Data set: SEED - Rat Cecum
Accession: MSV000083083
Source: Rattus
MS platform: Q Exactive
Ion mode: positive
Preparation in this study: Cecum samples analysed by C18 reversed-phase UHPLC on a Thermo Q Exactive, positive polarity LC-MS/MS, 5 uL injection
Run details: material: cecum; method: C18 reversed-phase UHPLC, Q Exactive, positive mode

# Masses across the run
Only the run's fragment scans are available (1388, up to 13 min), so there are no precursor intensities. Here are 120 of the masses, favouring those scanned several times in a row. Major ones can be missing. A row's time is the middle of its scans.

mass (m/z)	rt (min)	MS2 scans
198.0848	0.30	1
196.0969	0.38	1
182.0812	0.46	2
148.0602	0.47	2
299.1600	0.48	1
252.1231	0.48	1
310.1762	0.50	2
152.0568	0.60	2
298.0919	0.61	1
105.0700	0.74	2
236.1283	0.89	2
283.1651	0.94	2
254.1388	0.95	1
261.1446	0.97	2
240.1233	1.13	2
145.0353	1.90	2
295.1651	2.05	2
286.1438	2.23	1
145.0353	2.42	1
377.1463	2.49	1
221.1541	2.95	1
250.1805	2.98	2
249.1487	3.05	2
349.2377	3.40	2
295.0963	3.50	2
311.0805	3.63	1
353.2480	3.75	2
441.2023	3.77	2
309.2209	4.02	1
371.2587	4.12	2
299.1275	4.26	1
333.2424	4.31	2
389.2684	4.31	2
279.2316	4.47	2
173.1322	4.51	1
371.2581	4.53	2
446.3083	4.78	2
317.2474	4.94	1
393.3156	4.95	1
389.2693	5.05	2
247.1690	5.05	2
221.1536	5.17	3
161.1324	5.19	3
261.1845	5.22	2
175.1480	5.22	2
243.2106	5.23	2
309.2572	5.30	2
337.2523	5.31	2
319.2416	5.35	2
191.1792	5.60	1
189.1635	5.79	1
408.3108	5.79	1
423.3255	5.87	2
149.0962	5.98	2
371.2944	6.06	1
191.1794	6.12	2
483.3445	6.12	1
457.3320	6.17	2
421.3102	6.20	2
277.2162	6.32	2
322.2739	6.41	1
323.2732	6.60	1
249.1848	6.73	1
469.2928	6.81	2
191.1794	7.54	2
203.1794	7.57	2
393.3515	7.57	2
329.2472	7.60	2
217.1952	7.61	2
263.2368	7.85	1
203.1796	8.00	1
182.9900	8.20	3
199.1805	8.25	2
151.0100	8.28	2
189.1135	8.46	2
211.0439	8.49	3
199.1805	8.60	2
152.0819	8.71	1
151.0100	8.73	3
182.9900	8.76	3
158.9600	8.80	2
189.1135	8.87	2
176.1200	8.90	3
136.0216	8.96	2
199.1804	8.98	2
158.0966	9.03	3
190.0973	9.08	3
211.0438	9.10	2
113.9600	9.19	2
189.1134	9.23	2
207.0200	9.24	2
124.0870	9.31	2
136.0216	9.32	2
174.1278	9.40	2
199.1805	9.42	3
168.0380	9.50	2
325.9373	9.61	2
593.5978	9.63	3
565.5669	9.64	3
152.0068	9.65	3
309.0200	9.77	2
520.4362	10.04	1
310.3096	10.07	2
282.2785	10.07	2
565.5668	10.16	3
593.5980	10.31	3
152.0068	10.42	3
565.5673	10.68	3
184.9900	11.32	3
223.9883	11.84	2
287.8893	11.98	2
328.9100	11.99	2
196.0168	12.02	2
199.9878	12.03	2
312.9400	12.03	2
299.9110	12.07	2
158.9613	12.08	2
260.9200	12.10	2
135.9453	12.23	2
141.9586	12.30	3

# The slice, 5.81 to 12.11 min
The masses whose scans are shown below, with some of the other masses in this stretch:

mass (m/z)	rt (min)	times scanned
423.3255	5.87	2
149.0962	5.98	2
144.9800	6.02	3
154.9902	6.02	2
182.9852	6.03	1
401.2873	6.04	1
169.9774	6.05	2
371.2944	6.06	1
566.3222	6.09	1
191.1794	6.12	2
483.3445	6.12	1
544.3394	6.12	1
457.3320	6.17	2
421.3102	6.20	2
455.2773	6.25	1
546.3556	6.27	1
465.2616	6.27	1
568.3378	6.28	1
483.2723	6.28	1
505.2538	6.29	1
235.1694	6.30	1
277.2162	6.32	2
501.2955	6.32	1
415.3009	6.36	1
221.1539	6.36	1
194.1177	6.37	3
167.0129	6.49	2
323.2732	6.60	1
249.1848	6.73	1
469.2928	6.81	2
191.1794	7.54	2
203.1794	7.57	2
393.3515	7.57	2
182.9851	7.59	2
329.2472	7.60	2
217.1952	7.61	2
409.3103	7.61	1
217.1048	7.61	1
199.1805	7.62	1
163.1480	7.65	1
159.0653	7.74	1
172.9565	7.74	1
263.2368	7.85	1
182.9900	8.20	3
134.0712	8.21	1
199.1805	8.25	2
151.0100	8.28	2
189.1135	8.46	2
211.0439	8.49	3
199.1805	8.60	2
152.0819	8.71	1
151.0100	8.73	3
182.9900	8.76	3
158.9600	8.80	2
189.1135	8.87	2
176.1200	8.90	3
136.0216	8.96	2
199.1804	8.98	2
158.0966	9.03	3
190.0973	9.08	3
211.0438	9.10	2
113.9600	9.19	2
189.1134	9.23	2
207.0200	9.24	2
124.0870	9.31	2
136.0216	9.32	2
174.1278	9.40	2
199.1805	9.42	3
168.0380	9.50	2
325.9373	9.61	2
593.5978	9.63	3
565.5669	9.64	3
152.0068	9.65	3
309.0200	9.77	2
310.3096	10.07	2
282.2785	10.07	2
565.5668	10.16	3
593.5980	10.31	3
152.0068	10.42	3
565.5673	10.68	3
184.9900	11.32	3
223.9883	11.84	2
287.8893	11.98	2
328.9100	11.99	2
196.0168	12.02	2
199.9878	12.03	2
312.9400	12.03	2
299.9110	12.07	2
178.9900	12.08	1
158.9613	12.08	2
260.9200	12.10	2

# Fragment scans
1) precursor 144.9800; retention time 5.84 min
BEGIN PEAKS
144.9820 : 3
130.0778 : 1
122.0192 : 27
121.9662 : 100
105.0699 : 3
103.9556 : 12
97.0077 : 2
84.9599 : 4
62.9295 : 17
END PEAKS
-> Reads as inorganic or metal-containing ion. (p = 0.80)

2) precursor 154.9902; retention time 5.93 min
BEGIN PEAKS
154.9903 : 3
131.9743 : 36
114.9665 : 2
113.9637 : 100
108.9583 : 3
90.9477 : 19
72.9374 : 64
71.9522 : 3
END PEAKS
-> Reads as inorganic or metal-containing ion. (p = 0.80)

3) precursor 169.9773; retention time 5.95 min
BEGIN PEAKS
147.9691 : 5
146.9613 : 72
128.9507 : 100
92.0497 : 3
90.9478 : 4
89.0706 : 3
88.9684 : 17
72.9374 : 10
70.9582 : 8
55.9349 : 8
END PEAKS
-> Reads as inorganic or metal-containing ion. (p = 0.80)

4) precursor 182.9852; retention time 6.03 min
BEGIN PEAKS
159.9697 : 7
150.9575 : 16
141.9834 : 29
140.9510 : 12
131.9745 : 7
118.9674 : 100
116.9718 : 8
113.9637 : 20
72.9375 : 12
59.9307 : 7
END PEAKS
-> Reads as inorganic or metal-containing ion. (p = 0.80)

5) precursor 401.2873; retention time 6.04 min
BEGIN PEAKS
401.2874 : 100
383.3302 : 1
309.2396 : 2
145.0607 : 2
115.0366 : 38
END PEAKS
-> Tentative composition C20H42NaO6+. (p = 0.68).
Peak assignments: 401.2874 precursor | 309.2396 C17H34NaO3+ | 115.0366 C3H8NaO3+

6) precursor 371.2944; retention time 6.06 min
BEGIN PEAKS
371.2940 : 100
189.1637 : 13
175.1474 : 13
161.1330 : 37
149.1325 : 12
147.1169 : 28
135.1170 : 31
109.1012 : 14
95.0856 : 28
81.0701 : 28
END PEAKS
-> [M+H-2H2O]+ of C25H42O4; probably Methyl Deoxycholate, COC(=O)CCC(C)C1CCC2C3CCC4CC(O)CCC4(C)C3CC(O)C12C or a near isomer. (p = 0.78). Class: Steroids and steroid derivatives.
Peak assignments: 371.2940 precursor | 189.1637 C14H21+ | 175.1474 C13H19+ | 161.1330 C12H17+ | 149.1325 C11H17+ | 147.1169 C11H15+ | 135.1170 C10H15+ | 109.1012 C8H13+ | 95.0856 C7H11+ | 81.0701 C6H9+
Candidates, with the chance of each: Methyl Deoxycholate, COC(=O)CCC(C)C1CCC2C3CCC4CC(O)CCC4(C)C3CC(O)C12C as [M+H-2H2O]+, p=0.27 | COC(=O)CCC(C)C1CCC2C3C(O)CC4CC(O)CCC4(C)C3CCC12C as [M+H-2H2O]+, p=0.06 | COC(=O)CCC(C)C1CCC2C3CCC4C=CCCC4(C)C3CC(O)C12C as [M+H-H2O]+, p=0.05 | COC(=O)CCC(C)C1CCC2C3CCC4CC(O)CCC4(C)C3C(O)CC12C as [M+H-2H2O]+, p=0.05 | CC(CCC(=O)O)C1(C)CCC2C3C(O)CC4CC(O)CCC4(C)C3CCC21C as [M+H-2H2O]+, p=0.03 | not listed, p=0.54

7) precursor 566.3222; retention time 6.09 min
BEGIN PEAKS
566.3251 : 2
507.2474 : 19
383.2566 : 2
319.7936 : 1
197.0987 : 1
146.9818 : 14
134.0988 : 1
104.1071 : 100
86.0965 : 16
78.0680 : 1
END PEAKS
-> Tentatively the lipid LPC 20:4 (C28H50NO7P, [M+Na]+). (p = 0.54).
Peak assignments: 566.3251 precursor | 507.2474 C25H41NaO7P+ | 146.9818 C2H5NaO4P+ | 104.1071 C5H14NO+ | 86.0965 C5H12N+

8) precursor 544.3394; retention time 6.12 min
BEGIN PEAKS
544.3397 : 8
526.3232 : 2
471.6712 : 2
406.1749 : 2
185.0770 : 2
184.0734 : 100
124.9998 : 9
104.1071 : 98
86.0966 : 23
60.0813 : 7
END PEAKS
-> Elutes with scan 7, and together they fit one molecule, C28H50NO7P, as [M+Na]+ there and [M+H]+ here. [M+H]+ of LPC 20:4, C28H50NO7P (rule-based lipid annotation). Double-bond position and branching are not determined.
Peak assignments: 544.3397 precursor | 184.0734 C5H15NO4P+ | 124.9998 C2H6O4P+ | 104.1071 C5H14NO+ | 86.0966 C5H12N+ | 60.0813 C3H10N+

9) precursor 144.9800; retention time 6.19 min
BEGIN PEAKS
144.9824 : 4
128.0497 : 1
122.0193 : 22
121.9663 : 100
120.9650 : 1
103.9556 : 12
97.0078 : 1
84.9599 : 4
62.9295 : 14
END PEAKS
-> Reads as inorganic or metal-containing ion. (p = 0.80)

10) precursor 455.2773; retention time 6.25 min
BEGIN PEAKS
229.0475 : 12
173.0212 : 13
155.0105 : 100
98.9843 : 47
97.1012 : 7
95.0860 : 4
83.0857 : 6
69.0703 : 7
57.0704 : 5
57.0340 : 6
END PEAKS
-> Tentatively the lipid LPG O-15:1 (C21H43O8P, [M+H]+). (p = 0.51).
Peak assignments: 229.0475 C6H14O7P+ | 173.0212 C3H10O6P+ | 155.0105 C3H8O5P+ | 98.9843 H4O4P+ | 97.1012 C7H13+ | 83.0857 C6H11+ | 69.0703 C5H9+ | 57.0704 C4H9+ | 57.0340 C3H5O+

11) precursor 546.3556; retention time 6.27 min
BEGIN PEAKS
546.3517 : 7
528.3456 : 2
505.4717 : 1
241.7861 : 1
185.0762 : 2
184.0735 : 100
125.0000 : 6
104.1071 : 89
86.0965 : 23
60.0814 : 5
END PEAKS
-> [M+H]+ of LPC 20:3, C28H52NO7P (rule-based lipid annotation).
Peak assignments: 546.3517 precursor | 184.0735 C5H15NO4P+ | 125.0000 C2H6O4P+ | 104.1071 C5H14NO+ | 86.0965 C5H12N+ | 60.0814 C3H10N+

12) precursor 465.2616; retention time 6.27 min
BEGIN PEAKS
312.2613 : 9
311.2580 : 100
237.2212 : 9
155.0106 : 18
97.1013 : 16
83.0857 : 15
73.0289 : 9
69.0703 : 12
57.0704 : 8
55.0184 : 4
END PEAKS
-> Tentatively the lipid LPG 16:1 (C22H43O9P, [M+H-H2O]+). (p = 0.59).
Peak assignments: 311.2580 C19H35O3+ | 237.2212 C16H29O+ | 155.0106 C3H8O5P+ | 97.1013 C7H13+ | 83.0857 C6H11+ | 73.0289 C3H5O2+ | 69.0703 C5H9+ | 57.0704 C4H9+ | 55.0184 C3H3O+

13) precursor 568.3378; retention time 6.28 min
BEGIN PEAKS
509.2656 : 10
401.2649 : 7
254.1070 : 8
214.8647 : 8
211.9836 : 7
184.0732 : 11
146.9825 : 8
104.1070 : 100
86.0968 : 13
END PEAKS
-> Appears at about the same time as scan 11, and together they fit one molecule, C28H52NO7P, as [M+H]+ there and [M+Na]+ here. The ion is then C28H52NNaO7P+.
Peak assignments: 509.2656 C25H43NaO7P+ | 146.9825 C2H5NaO4P+ | 104.1070 C5H14NO+ | 86.0968 C5H12N+

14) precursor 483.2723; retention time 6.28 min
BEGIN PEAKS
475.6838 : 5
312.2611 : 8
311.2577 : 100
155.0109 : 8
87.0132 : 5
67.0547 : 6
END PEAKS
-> Tentatively the lipid LPG 16:1 (C22H43O9P, [M+H]+). (p = 0.51).
Peak assignments: 311.2577 C19H35O3+ | 155.0109 C3H8O5P+ | 67.0547 C5H7+

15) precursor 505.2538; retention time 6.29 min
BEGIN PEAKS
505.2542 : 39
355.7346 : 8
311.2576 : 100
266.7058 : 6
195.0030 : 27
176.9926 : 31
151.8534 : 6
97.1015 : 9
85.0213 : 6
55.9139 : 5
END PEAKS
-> Elutes with scan 14, and together they fit one molecule, C22H43O9P, as [M+H]+ there and [M+Na]+ here. Likely the lipid LPG 16:1 (C22H43O9P, [M+Na]+). (p = 0.89).
Peak assignments: 505.2542 precursor | 311.2576 C19H35O3+ | 195.0030 C3H9NaO6P+ | 176.9926 C3H7NaO5P+ | 97.1015 C7H13+

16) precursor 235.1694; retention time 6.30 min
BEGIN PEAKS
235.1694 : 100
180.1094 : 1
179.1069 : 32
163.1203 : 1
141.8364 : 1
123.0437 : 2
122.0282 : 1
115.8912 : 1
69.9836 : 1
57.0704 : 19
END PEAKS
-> [M+H]+ of C15H22O2, probably 3,5-Ditert-butyl-4-hydroxybenzaldehyde, CC(C)(C)c1cc(C=O)cc(C(C)(C)C)c1O. (p = 0.88).
Peak assignments: 235.1694 precursor | 179.1069 C11H15O2+ | 123.0437 C7H7O2+ | 57.0704 C4H9+
Candidates for C15H22O2 [M+H]+, with the chance of each: 3,5-Ditert-butyl-4-hydroxybenzaldehyde, CC(C)(C)c1cc(C=O)cc(C(C)(C)C)c1O, p=0.88 | 3,5-Di-tert-butylsalicylaldehyde, CC(C)(C)c1cc(C=O)c(O)c(C(C)(C)C)c1, p=0.06 | not listed, p=0.06

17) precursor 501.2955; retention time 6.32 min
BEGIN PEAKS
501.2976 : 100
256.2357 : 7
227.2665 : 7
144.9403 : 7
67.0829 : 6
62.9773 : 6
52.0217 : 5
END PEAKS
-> Ion formula C24H47NaO7P+; adduct and structure open. Another ion of the same compound would help confirm this.

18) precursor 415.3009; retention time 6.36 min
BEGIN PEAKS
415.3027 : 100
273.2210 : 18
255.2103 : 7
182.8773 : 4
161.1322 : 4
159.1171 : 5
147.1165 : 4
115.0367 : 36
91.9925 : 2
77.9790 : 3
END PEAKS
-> Tentative composition C21H44NaO6+. A better scan would help confirm this. (p = 0.84).
Peak assignments: 415.3027 precursor | 273.2210 C19H29O+ | 161.1322 C12H17+ | 159.1171 C12H15+ | 147.1165 C11H15+ | 115.0367 C3H8NaO3+

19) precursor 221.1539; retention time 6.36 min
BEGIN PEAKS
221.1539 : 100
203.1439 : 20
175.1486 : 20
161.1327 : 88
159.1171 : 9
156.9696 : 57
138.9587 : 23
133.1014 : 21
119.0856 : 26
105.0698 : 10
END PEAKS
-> C14H21O2+; most likely C14H20O2 as [M+H]+. No structure assigned. (p = 0.89).
Peak assignments: 221.1539 precursor | 203.1439 C14H19O+ | 175.1486 C13H19+ | 161.1327 C12H17+ | 159.1171 C12H15+ | 133.1014 C10H13+ | 119.0856 C9H11+ | 105.0698 C8H9+

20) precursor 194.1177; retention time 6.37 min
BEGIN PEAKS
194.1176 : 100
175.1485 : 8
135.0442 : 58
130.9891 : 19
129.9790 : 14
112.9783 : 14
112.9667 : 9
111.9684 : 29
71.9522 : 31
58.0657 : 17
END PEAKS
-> C11H16NO2+; most likely C11H16NO2 as [M]+. No structure assigned.

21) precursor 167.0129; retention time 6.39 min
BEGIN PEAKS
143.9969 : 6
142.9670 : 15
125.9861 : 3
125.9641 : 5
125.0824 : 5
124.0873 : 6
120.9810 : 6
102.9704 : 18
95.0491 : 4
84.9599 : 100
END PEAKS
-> Reads as inorganic or metal-containing ion. (p = 0.80)

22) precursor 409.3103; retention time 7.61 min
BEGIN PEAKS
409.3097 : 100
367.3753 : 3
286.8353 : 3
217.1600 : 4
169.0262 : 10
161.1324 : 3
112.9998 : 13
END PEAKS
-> Tentative composition C28H41O2+. A better scan would help confirm this.

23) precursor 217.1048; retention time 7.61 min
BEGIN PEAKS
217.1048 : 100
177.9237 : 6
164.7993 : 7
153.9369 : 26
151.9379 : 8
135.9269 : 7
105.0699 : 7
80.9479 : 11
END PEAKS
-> Reads as inorganic or metal-containing ion. (p = 0.80)

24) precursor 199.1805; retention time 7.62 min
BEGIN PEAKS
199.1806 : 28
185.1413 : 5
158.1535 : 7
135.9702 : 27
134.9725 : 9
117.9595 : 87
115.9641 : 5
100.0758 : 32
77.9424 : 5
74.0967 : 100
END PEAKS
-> C11H23N2O+; most likely C11H22N2O as [M+H]+. No structure assigned. (p = 0.77). Class: Organic carbonic acids and derivatives.
Peak assignments: 199.1806 precursor | 158.1535 C9H20NO+ | 100.0758 C5H10NO+ | 74.0967 C4H12N+
Candidates for C11H22N2O [M+H]+, with the chance of each: 3-cyclohexyl-1,1-diethylurea, CCN(CC)C(=O)NC1CCCCC1, p=0.49 | not listed, p=0.51

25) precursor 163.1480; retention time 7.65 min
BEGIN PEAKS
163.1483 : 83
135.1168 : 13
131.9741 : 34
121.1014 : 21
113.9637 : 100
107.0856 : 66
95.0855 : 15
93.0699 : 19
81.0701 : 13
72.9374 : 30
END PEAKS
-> Tentative composition C12H19+.

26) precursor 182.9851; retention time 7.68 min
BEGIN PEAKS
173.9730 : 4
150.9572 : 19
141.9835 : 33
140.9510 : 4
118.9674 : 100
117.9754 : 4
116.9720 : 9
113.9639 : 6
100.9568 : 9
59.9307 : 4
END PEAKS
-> Reads as inorganic or metal-containing ion. (p = 0.80)

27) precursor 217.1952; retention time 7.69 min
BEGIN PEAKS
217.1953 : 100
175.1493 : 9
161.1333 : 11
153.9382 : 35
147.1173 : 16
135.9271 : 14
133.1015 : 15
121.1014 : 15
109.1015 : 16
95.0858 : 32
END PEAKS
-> Ion formula C16H25+; adduct and structure open. (p = 0.99).
Peak assignments: 217.1953 precursor | 161.1333 C12H17+ | 147.1173 C11H15+ | 133.1015 C10H13+ | 121.1014 C9H13+ | 109.1015 C8H13+ | 95.0858 C7H11+

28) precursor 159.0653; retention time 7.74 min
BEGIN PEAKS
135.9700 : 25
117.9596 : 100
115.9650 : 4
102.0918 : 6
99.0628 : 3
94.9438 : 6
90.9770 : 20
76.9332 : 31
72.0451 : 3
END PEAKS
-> Reads as inorganic or metal-containing ion. (p = 0.80)

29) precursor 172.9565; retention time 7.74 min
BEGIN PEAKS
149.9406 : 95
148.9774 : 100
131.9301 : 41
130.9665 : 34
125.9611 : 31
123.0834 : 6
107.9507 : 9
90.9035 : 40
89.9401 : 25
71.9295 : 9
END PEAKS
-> Reads as inorganic or metal-containing ion. (p = 0.80)

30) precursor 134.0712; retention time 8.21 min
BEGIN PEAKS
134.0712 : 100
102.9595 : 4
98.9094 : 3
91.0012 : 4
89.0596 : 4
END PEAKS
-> Tentative composition C7H8N3+.

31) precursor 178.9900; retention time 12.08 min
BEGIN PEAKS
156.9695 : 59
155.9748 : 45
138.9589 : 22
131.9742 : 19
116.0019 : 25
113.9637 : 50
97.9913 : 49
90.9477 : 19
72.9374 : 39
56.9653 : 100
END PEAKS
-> Reads as inorganic or metal-containing ion. (p = 0.80)

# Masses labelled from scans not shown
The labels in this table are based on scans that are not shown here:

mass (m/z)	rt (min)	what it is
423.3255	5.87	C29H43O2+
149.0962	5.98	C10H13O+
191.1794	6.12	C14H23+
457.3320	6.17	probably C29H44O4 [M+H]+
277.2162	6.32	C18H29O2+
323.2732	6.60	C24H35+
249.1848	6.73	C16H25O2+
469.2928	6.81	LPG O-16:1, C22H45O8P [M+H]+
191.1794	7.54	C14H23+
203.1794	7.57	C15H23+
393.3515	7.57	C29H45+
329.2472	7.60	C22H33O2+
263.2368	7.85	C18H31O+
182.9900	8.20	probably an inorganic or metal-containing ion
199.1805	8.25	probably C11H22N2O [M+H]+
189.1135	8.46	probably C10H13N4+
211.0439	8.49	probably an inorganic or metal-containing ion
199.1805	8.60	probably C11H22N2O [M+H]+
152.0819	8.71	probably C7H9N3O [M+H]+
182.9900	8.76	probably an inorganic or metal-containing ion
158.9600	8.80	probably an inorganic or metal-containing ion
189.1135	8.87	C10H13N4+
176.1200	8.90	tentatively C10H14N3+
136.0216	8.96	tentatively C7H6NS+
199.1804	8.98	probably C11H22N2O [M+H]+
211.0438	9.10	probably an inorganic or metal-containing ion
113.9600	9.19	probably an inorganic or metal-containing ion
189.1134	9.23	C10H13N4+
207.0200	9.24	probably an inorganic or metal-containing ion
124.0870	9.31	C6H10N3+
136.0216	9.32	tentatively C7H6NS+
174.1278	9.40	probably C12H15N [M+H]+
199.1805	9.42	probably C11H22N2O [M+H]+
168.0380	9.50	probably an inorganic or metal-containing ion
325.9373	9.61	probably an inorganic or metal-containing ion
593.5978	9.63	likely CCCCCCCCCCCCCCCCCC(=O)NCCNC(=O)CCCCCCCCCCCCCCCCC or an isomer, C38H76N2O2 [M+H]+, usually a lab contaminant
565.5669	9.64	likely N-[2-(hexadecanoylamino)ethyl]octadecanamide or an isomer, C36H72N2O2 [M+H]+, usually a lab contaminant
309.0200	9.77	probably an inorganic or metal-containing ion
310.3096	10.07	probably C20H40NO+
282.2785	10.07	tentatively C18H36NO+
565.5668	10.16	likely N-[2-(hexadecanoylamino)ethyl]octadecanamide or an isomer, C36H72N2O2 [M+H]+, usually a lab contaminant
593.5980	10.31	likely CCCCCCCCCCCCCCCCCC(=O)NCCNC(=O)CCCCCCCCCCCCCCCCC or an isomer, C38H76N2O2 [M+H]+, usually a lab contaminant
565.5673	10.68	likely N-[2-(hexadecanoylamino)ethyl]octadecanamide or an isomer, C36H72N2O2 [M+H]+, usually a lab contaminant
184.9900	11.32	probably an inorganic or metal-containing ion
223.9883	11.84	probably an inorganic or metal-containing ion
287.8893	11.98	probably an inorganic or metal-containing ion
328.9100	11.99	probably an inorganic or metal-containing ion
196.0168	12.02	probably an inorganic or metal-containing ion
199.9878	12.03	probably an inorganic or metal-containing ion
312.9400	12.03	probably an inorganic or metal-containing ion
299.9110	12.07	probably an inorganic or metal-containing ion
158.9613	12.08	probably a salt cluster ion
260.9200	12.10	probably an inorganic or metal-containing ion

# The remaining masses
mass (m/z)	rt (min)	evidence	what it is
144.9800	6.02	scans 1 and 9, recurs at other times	probably an inorganic or metal-containing ion (perhaps background, or a peak's tail)
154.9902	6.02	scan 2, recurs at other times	probably an inorganic or metal-containing ion (perhaps background, or a peak's tail)
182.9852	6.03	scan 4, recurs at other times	probably an inorganic or metal-containing ion (perhaps background, or a peak's tail)
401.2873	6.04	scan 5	tentatively C20H42NaO6+
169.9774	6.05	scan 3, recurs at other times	probably an inorganic or metal-containing ion (perhaps background, or a peak's tail)
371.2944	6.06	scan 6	likely Methyl Deoxycholate or an isomer, C25H42O4 [M+H-2H2O]+
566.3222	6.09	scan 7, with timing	probably [M+Na]+ of the molecule that gives 544.3394 (LPC 20:4)
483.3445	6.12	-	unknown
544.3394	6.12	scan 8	LPC 20:4, C28H50NO7P [M+H]+
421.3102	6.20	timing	probably [M+H-2H2O]+ of the molecule that gives 457.3320 (C29H44O4)
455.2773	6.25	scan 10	tentatively LPG O-15:1, C21H43O8P [M+H]+
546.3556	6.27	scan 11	LPC 20:3, C28H52NO7P [M+H]+
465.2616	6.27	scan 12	tentatively LPG 16:1, C22H43O9P [M+H-H2O]+
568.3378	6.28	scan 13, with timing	probably [M+Na]+ of the molecule that gives 546.3556 (LPC 20:3)
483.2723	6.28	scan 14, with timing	probably [M+H]+ of the molecule that gives 505.2538 (likely LPG 16:1)
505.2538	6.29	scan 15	likely LPG 16:1, C22H43O9P [M+Na]+
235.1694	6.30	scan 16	likely 3,5-Ditert-butyl-4-hydroxybenzaldehyde, C15H22O2 [M+H]+, usually a lab contaminant
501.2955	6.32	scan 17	probably C24H47NaO7P+
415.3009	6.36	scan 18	tentatively C21H44NaO6+
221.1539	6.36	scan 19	probably C14H20O2 [M+H]+
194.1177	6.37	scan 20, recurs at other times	probably C11H16NO2 [M]+ (perhaps background, or a peak's tail)
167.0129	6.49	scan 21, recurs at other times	probably an inorganic or metal-containing ion (perhaps background, or a peak's tail)
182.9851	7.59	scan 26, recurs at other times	probably an inorganic or metal-containing ion (perhaps background, or a peak's tail)
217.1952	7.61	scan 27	C16H25+
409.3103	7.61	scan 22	tentatively C28H41O2+
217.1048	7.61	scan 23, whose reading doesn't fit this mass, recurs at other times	unknown (perhaps background, or a peak's tail)
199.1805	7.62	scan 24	probably C11H22N2O [M+H]+
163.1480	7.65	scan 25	tentatively C12H19+
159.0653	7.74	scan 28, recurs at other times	probably an inorganic or metal-containing ion (perhaps background, or a peak's tail)
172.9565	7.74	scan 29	probably an inorganic or metal-containing ion
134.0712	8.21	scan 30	tentatively C7H8N3+
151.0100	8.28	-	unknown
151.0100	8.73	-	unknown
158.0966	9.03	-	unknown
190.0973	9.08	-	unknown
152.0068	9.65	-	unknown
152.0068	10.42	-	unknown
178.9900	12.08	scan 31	probably an inorganic or metal-containing ion

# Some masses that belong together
- At 6.12 min, 2 masses probably come from one molecule, LPC 20:4 (C28H50NO7P): 544.3394 [M+H]+ and 566.3222 [M+Na]+.
- At 6.17 min, 2 masses probably come from one molecule, C29H44O4: 457.3320 [M+H]+ and 421.3102 [M+H-2H2O]+.
- At 6.27 min, 2 masses probably come from one molecule, LPC 20:3 (C28H52NO7P): 546.3556 [M+H]+ and 568.3378 [M+Na]+.
- At 6.29 min, 2 masses probably come from one molecule, likely LPG 16:1 (C22H43O9P): 505.2538 [M+Na]+ and 483.2723 [M+H]+.